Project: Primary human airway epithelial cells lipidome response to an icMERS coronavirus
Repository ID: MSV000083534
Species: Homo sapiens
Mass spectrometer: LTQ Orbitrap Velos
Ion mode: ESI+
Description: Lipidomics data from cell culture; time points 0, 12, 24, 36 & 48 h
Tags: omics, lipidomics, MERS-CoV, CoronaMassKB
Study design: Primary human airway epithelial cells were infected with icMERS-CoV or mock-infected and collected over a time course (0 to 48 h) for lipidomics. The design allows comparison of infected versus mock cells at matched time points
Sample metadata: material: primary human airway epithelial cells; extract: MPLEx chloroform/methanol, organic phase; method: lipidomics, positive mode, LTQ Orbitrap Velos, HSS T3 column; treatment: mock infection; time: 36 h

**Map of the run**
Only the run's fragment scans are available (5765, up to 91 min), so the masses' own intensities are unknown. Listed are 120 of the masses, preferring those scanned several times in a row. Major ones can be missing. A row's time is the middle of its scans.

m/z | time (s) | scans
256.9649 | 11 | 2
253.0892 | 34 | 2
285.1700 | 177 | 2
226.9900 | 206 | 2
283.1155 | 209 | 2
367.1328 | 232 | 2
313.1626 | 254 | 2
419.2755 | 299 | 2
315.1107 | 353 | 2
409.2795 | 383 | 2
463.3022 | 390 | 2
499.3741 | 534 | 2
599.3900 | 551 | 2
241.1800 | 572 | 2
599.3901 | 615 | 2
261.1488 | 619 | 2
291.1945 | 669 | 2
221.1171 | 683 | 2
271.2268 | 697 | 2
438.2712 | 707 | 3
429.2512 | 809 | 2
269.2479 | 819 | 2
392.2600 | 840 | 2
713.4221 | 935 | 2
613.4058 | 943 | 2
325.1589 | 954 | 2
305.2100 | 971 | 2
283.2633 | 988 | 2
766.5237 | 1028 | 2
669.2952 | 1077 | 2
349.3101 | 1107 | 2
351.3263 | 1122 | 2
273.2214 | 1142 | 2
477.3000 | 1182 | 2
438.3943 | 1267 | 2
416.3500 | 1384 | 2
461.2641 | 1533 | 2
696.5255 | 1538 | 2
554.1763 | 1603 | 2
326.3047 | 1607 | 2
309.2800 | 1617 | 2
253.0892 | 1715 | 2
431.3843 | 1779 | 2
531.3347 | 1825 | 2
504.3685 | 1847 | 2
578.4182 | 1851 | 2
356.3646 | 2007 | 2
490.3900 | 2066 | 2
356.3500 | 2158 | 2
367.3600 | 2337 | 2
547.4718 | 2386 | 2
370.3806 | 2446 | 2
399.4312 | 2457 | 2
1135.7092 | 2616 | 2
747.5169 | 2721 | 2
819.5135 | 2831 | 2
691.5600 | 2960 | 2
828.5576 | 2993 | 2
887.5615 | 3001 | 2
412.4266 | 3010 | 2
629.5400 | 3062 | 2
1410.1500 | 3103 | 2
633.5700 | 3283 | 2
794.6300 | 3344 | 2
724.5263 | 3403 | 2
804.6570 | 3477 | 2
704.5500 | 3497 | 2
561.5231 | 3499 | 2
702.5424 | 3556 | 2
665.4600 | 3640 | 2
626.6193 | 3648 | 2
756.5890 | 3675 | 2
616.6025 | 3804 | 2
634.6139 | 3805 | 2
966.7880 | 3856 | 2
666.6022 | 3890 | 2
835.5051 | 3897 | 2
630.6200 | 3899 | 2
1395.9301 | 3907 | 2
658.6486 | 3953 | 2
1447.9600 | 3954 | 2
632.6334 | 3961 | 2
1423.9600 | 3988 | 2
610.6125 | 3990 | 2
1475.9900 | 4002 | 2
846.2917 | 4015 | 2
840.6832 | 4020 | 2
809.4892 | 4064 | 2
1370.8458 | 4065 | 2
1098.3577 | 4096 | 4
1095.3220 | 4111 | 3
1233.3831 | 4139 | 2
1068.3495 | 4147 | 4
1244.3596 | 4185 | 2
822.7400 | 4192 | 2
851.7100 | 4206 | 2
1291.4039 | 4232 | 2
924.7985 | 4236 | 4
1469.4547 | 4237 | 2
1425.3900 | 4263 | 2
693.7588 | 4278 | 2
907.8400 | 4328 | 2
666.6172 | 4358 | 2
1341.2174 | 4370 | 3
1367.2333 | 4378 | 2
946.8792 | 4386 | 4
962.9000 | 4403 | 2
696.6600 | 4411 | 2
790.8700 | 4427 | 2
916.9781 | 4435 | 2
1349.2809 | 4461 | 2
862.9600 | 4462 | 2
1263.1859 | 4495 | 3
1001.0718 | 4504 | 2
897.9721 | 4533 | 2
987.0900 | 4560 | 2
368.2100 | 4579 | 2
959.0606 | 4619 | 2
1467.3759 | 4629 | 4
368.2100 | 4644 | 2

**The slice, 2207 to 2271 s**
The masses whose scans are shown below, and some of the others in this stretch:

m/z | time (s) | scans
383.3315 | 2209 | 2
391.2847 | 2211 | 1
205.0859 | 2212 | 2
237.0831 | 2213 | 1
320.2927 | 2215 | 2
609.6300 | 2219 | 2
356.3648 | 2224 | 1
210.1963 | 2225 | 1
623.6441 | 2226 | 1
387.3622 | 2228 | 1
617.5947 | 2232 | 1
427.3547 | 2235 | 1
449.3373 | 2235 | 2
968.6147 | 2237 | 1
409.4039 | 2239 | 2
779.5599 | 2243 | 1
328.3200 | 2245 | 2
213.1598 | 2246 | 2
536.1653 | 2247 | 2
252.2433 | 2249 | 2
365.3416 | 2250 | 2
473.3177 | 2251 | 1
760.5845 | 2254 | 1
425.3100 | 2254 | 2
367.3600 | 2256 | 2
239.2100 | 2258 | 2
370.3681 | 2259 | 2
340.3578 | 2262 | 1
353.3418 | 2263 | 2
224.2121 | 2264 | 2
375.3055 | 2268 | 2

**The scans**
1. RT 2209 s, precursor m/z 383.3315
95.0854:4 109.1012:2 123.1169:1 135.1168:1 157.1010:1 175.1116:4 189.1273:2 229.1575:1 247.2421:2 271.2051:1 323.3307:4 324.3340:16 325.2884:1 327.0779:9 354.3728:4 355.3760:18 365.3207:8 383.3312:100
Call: Ion formula probably C27H43O+.

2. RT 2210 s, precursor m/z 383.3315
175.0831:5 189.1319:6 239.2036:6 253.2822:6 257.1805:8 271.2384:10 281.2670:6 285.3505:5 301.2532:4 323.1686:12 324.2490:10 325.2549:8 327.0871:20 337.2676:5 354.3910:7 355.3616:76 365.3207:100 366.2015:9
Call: Ion formula probably C27H43O+.

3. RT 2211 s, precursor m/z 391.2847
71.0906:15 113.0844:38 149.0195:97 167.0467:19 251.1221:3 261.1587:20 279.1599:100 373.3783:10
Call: Likely formula C24H38O4 ([M+H]+, ion C24H39O4+). Much of the strong signal is not assigned to this ion.

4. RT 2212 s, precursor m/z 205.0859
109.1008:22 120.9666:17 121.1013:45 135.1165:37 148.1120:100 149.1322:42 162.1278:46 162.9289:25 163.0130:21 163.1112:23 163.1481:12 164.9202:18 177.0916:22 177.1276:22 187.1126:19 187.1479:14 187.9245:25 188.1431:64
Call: Ion formula probably C12H13O3+. This spectrum alone may not be enough to confirm it.

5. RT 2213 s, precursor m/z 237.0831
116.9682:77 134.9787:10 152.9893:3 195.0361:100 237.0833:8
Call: Likely inorganic or metal-containing ion.

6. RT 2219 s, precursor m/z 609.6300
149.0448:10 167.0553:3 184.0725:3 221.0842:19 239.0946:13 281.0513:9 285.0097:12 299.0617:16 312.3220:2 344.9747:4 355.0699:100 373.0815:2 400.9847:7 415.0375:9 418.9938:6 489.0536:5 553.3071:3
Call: Likely siloxane background ion.

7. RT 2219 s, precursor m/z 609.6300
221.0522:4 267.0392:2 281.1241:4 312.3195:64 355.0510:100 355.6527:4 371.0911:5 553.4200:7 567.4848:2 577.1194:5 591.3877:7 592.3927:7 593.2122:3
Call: Likely siloxane background ion. A better scan would help confirm this.

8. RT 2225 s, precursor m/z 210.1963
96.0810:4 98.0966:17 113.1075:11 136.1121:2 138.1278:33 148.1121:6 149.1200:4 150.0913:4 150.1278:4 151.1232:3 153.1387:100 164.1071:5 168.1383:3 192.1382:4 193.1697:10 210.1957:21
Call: Likely formula C12H23N3 ([M+H]+, ion C12H24N3+).
Peaks: m/z 98.0966 C6H12N+ | m/z 113.1075 C6H13N2+ loss of C6H11N | m/z 138.1278 C9H16N+ loss of C3H8N2 | m/z 153.1387 C9H17N2+ loss of C3H7N | m/z 193.1697 C12H21N2+ loss of NH3 | m/z 210.1957 C12H24N3+ precursor

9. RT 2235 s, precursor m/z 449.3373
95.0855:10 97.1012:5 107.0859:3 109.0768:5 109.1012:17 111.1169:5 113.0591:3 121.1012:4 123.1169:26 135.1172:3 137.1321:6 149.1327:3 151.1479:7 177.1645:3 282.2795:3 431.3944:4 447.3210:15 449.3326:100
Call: Ranked ion formulas (unconfirmed): C26H45N2O4+, score 0.63. Top candidate: [M+H]+ of C26H44N2O4. Assuming C26H45N2O4+: fragments: 282.2795 C18H36NO+, 177.1645 C13H21+, 151.1479 C11H19+, 149.1327 C11H17+, 137.1321 C10H17+, 135.1172 C10H15+, 123.1169 C9H15+, 121.1012 C9H13+, 113.0591 C6H9O2+, 111.1169 C8H15+, 109.1012 C8H13+, 109.0768 C6H9N2+, 107.0859 C8H11+, 97.1012 C7H13+, 95.0855 C7H11+.

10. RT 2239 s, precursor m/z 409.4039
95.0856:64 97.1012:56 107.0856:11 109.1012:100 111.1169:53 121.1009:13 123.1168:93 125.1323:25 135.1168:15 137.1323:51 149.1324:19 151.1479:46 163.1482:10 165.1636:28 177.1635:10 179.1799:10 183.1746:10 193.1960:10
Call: Likely formula C27H52O2 ([M+H]+, ion C27H53O2+).
Peaks: m/z 95.0856 C7H11+ | m/z 97.1012 C7H13+ | m/z 107.0856 C8H11+ | m/z 109.1012 C8H13+ | m/z 111.1169 C8H15+ | m/z 121.1009 C9H13+ | m/z 123.1168 C9H15+ | m/z 125.1323 C9H17+ | m/z 135.1168 C10H15+ | m/z 137.1323 C10H17+ | m/z 149.1324 C11H17+ | m/z 151.1479 C11H19+ | m/z 163.1482 C12H19+ | m/z 165.1636 C12H21+ | m/z 177.1635 C13H21+ | m/z 179.1799 C13H23+ | m/z 183.1746 C12H23O+ | m/z 193.1960 C14H25+

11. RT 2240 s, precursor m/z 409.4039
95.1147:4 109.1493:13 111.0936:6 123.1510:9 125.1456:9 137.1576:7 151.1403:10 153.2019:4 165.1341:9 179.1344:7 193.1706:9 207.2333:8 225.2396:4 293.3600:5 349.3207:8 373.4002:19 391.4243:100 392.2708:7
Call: Ion formula C27H53O2+; adduct and structure open. A better scan would help confirm this. Much of the strong signal is not assigned to this ion.

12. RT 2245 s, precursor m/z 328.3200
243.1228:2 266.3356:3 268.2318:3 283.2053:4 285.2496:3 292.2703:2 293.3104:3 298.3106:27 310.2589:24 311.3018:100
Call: Ion formula probably C20H42NO2+. Much of the strong signal is not assigned to this ion.

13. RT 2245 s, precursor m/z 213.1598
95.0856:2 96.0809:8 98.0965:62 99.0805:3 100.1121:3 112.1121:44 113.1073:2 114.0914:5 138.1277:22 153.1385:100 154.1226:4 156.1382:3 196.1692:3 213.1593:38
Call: Likely formula C11H20N2O2 ([M+H]+, ion C11H21N2O2+).
Peaks: m/z 96.0809 C6H10N+ | m/z 98.0965 C6H12N+ | m/z 112.1121 C7H14N+ | m/z 114.0914 C6H12NO+ loss of C5H9NO | m/z 138.1277 C9H16N+ loss of C2H5NO2 | m/z 153.1385 C9H17N2+ loss of C2H4O2 | m/z 213.1593 C11H21N2O2+ precursor

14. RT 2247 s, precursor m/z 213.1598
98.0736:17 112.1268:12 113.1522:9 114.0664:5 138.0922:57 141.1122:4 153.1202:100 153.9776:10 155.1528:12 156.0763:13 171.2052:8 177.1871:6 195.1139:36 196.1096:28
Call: Ion formula C11H21N2O2+; adduct and structure open. A better scan would help confirm this. Much of the strong signal is not assigned to this ion.

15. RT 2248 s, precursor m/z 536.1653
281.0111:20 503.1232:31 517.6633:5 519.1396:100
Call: Likely siloxane background ion. A better scan would help confirm this.

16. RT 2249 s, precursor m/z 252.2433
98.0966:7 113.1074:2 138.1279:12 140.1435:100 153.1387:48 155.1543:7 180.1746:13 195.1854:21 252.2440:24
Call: Likely formula C15H29N3 ([M+H]+, ion C15H30N3+).
Peaks: m/z 98.0966 C6H12N+ | m/z 138.1279 C9H16N+ | m/z 140.1435 C9H18N+ | m/z 153.1387 C9H17N2+ loss of C6H13N | m/z 155.1543 C9H19N2+ loss of C6H11N | m/z 180.1746 C12H22N+ loss of C3H8N2 | m/z 195.1854 C12H23N2+ loss of C3H7N | m/z 252.2440 C15H30N3+ precursor

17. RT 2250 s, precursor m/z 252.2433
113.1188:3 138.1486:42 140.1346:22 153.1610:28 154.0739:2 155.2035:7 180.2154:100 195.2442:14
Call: Ion formula C15H30N3+; adduct and structure open. A better scan would help confirm this. Much of the strong signal is not assigned to this ion.

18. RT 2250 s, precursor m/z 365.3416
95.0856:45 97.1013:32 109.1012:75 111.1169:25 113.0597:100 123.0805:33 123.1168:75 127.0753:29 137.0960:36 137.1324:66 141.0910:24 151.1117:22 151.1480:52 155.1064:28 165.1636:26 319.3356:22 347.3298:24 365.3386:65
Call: Ion formula C24H45O2+; adduct and structure open.
Peaks: m/z 95.0856 C7H11+ | m/z 97.1013 C7H13+ | m/z 109.1012 C8H13+ | m/z 111.1169 C8H15+ | m/z 113.0597 C6H9O2+ | m/z 123.0805 C8H11O+ | m/z 123.1168 C9H15+ | m/z 127.0753 C7H11O2+ | m/z 137.0960 C9H13O+ | m/z 137.1324 C10H17+ | m/z 141.0910 C8H13O2+ | m/z 151.1117 C10H15O+ | m/z 151.1480 C11H19+ | m/z 155.1064 C9H15O2+ | m/z 165.1636 C12H21+ | m/z 319.3356 C23H43+ loss of CH2O2 | m/z 347.3298 C24H43O+ loss of H2O | m/z 365.3386 C24H45O2+ precursor

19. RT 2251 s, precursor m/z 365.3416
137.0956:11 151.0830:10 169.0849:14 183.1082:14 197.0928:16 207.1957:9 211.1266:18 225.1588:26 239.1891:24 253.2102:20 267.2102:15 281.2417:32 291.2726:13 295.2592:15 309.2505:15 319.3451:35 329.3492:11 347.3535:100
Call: Ion formula C24H45O2+; adduct and structure open. A better scan would help confirm this. Much of the strong signal is not assigned to this ion.

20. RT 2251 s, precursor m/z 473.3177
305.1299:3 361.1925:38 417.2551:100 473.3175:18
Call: Likely formula C29H45O3P ([M+H]+, ion C29H46O3P+). Likely class: Benzene and substituted derivatives.
Peaks: m/z 361.1925 C21H30O3P+ | m/z 417.2551 C25H38O3P+ loss of C4H8 | m/z 473.3175 C29H46O3P+ precursor

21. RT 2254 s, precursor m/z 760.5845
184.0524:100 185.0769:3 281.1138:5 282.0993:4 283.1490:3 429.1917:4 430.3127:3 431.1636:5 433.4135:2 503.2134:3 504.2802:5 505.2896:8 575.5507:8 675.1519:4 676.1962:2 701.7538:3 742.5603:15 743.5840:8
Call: Ion formula probably C42H83NO8P+. Likely class: Glycerophospholipids.
Peaks: m/z 281.1138 C11H22O6P+ | m/z 505.2896 C25H46O8P+ | m/z 575.5507 C35H76O3P+

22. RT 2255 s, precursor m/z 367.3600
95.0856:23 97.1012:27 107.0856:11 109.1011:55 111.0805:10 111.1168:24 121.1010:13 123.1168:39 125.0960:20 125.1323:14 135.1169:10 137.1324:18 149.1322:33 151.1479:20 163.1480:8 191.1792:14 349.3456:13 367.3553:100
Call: Fragments with one fitting formula: 163.1480 C12H19+, 151.1479 C11H19+, 149.1322 C11H17+, 137.1324 C10H17+, 135.1169 C10H15+, 125.1323 C9H17+, 123.1168 C9H15+, 121.1010 C9H13+, 111.1168 C8H15+, 109.1011 C8H13+, 107.0856 C8H11+, 97.1012 C7H13+, 95.0856 C7H11+.

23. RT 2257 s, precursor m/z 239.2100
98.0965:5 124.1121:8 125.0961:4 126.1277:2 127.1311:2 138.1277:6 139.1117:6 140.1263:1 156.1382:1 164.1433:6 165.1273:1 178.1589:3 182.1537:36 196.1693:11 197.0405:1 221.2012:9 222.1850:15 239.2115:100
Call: Ion formula C14H27N2O+; adduct and structure open.
Peaks: m/z 98.0965 C6H12N+ | m/z 124.1121 C8H14N+ | m/z 125.0961 C8H13O+ | m/z 126.1277 C8H16N+ | m/z 138.1277 C9H16N+ | m/z 139.1117 C9H15O+ | m/z 164.1433 C11H18N+ loss of C3H9NO | m/z 178.1589 C12H20N+ loss of C2H7NO | m/z 182.1537 C11H20NO+ loss of C3H7N | m/z 196.1693 C12H22NO+ loss of C2H5N | m/z 221.2012 C14H25N2+ loss of H2O | m/z 222.1850 C14H24NO+ loss of NH3 | m/z 239.2115 C14H27N2O+ precursor

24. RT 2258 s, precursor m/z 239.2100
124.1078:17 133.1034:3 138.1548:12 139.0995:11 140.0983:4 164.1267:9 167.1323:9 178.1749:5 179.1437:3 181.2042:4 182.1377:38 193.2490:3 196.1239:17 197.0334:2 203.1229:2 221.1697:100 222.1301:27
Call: Ion formula C14H27N2O+; adduct and structure open. A better scan would help confirm this. Much of the strong signal is not assigned to this ion.

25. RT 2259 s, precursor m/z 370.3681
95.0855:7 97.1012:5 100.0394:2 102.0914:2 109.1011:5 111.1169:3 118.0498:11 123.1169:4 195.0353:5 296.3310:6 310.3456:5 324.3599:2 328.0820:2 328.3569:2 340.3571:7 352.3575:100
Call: Ion formula probably C23H48NO2+. Another ion of the same compound would help confirm this.
Peaks: m/z 95.0855 C7H11+ | m/z 97.1012 C7H13+ | m/z 109.1011 C8H13+ | m/z 296.3310 C20H42N+ loss of C3H6O2 | m/z 310.3456 C21H44N+ loss of C2H4O2 | m/z 340.3571 C22H46NO+ loss of CH2O | m/z 352.3575 C23H46NO+ loss of H2O

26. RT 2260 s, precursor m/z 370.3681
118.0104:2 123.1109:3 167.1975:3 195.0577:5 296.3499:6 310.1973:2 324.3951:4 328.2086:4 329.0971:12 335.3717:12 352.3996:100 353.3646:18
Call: Ion formula C23H48NO2+; adduct and structure open. A better scan would help confirm this. Much of the strong signal is not assigned to this ion.

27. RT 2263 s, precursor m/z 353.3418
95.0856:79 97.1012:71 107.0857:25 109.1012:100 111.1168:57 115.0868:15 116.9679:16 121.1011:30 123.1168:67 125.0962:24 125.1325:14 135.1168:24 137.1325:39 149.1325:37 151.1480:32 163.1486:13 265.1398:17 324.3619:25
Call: Likely formula C23H44O2 ([M+H]+, ion C23H45O2+).
Peaks: m/z 95.0856 C7H11+ | m/z 97.1012 C7H13+ | m/z 107.0857 C8H11+ | m/z 109.1012 C8H13+ | m/z 111.1168 C8H15+ | m/z 121.1011 C9H13+ | m/z 123.1168 C9H15+ | m/z 125.0962 C8H13O+ | m/z 125.1325 C9H17+ | m/z 135.1168 C10H15+ | m/z 137.1325 C10H17+ | m/z 149.1325 C11H17+ | m/z 151.1480 C11H19+ | m/z 163.1486 C12H19+

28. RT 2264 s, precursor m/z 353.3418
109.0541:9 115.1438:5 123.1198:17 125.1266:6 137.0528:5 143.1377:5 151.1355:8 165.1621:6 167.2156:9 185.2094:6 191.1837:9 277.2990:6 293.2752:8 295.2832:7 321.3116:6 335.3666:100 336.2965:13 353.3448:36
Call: Ion formula C23H45O2+; adduct and structure open. A better scan would help confirm this.

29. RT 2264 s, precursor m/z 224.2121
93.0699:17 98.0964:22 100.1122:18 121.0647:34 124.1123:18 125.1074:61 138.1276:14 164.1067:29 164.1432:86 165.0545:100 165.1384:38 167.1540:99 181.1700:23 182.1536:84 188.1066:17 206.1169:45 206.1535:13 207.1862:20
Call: Ion formula probably C13H26N3+. This spectrum alone may not be enough to confirm it.
Peaks: m/z 93.0699 C7H9+ | m/z 98.0964 C6H12N+ | m/z 100.1122 C6H14N+ | m/z 124.1123 C8H14N+ | m/z 125.1074 C7H13N2+ loss of C6H13N | m/z 138.1276 C9H16N+ loss of C4H10N2 | m/z 164.1432 C11H18N+ loss of C2H8N2 | m/z 165.1384 C10H17N2+ loss of C3H9N | m/z 167.1540 C10H19N2+ loss of C3H7N | m/z 181.1700 C11H21N2+ loss of C2H5N | m/z 207.1862 C13H23N2+ loss of NH3

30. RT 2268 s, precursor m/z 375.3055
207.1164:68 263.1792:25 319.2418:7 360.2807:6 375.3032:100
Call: Ion formula probably C28H39+.
Peaks: m/z 207.1164 C16H15+ | m/z 263.1792 C20H23+ | m/z 319.2418 C24H31+ loss of C4H8 | m/z 375.3032 C28H39+ precursor

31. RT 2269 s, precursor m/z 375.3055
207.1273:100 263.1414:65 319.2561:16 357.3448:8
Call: Ion formula probably C28H39+. A better scan would help confirm this. Much of the strong signal is not assigned to this ion.

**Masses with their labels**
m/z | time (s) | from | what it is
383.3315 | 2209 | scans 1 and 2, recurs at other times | tentatively C27H43O+ (perhaps background, or a peak's tail)
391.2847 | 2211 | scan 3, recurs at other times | probably C24H38O4 [M+H]+ (the spectrum may be mixed) (perhaps background, or a peak's tail)
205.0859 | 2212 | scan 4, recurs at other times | tentatively C12H13O3+ (perhaps background, or a peak's tail)
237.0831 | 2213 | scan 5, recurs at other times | probably an inorganic or metal-containing ion (perhaps background, or a peak's tail)
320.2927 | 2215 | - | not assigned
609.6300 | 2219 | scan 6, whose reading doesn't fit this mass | not assigned
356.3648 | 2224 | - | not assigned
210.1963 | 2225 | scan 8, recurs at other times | probably C12H23N3 [M+H]+ (perhaps background, or a peak's tail)
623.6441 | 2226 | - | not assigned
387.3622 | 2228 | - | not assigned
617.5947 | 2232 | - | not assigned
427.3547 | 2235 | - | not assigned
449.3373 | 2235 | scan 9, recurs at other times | not assigned (perhaps background, or a peak's tail)
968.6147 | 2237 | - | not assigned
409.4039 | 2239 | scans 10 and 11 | probably C27H52O2 [M+H]+
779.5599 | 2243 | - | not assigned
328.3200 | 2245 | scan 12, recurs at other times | tentatively C20H42NO2+ (the spectrum may be mixed) (perhaps background, or a peak's tail)
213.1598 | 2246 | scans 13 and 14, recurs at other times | probably C11H20N2O2 [M+H]+ (perhaps background, or a peak's tail)
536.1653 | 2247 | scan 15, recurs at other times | probably a siloxane background ion (perhaps background, or a peak's tail)
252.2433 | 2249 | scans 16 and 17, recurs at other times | probably C15H29N3 [M+H]+ (perhaps background, or a peak's tail)
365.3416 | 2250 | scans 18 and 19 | C24H45O2+
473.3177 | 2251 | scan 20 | probably C29H45O3P [M+H]+
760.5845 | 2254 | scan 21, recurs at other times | tentatively C42H83NO8P+ (perhaps background, or a peak's tail)
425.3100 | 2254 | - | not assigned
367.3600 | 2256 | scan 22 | not assigned
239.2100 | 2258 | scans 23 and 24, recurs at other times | C14H27N2O+ (perhaps background, or a peak's tail)
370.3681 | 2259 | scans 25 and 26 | tentatively C23H48NO2+
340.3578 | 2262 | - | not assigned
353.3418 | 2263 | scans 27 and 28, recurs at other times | probably C23H44O2 [M+H]+ (perhaps background, or a peak's tail)
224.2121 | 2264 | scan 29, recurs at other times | tentatively C13H26N3+ (perhaps background, or a peak's tail)
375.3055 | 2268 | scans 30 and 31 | tentatively C28H39+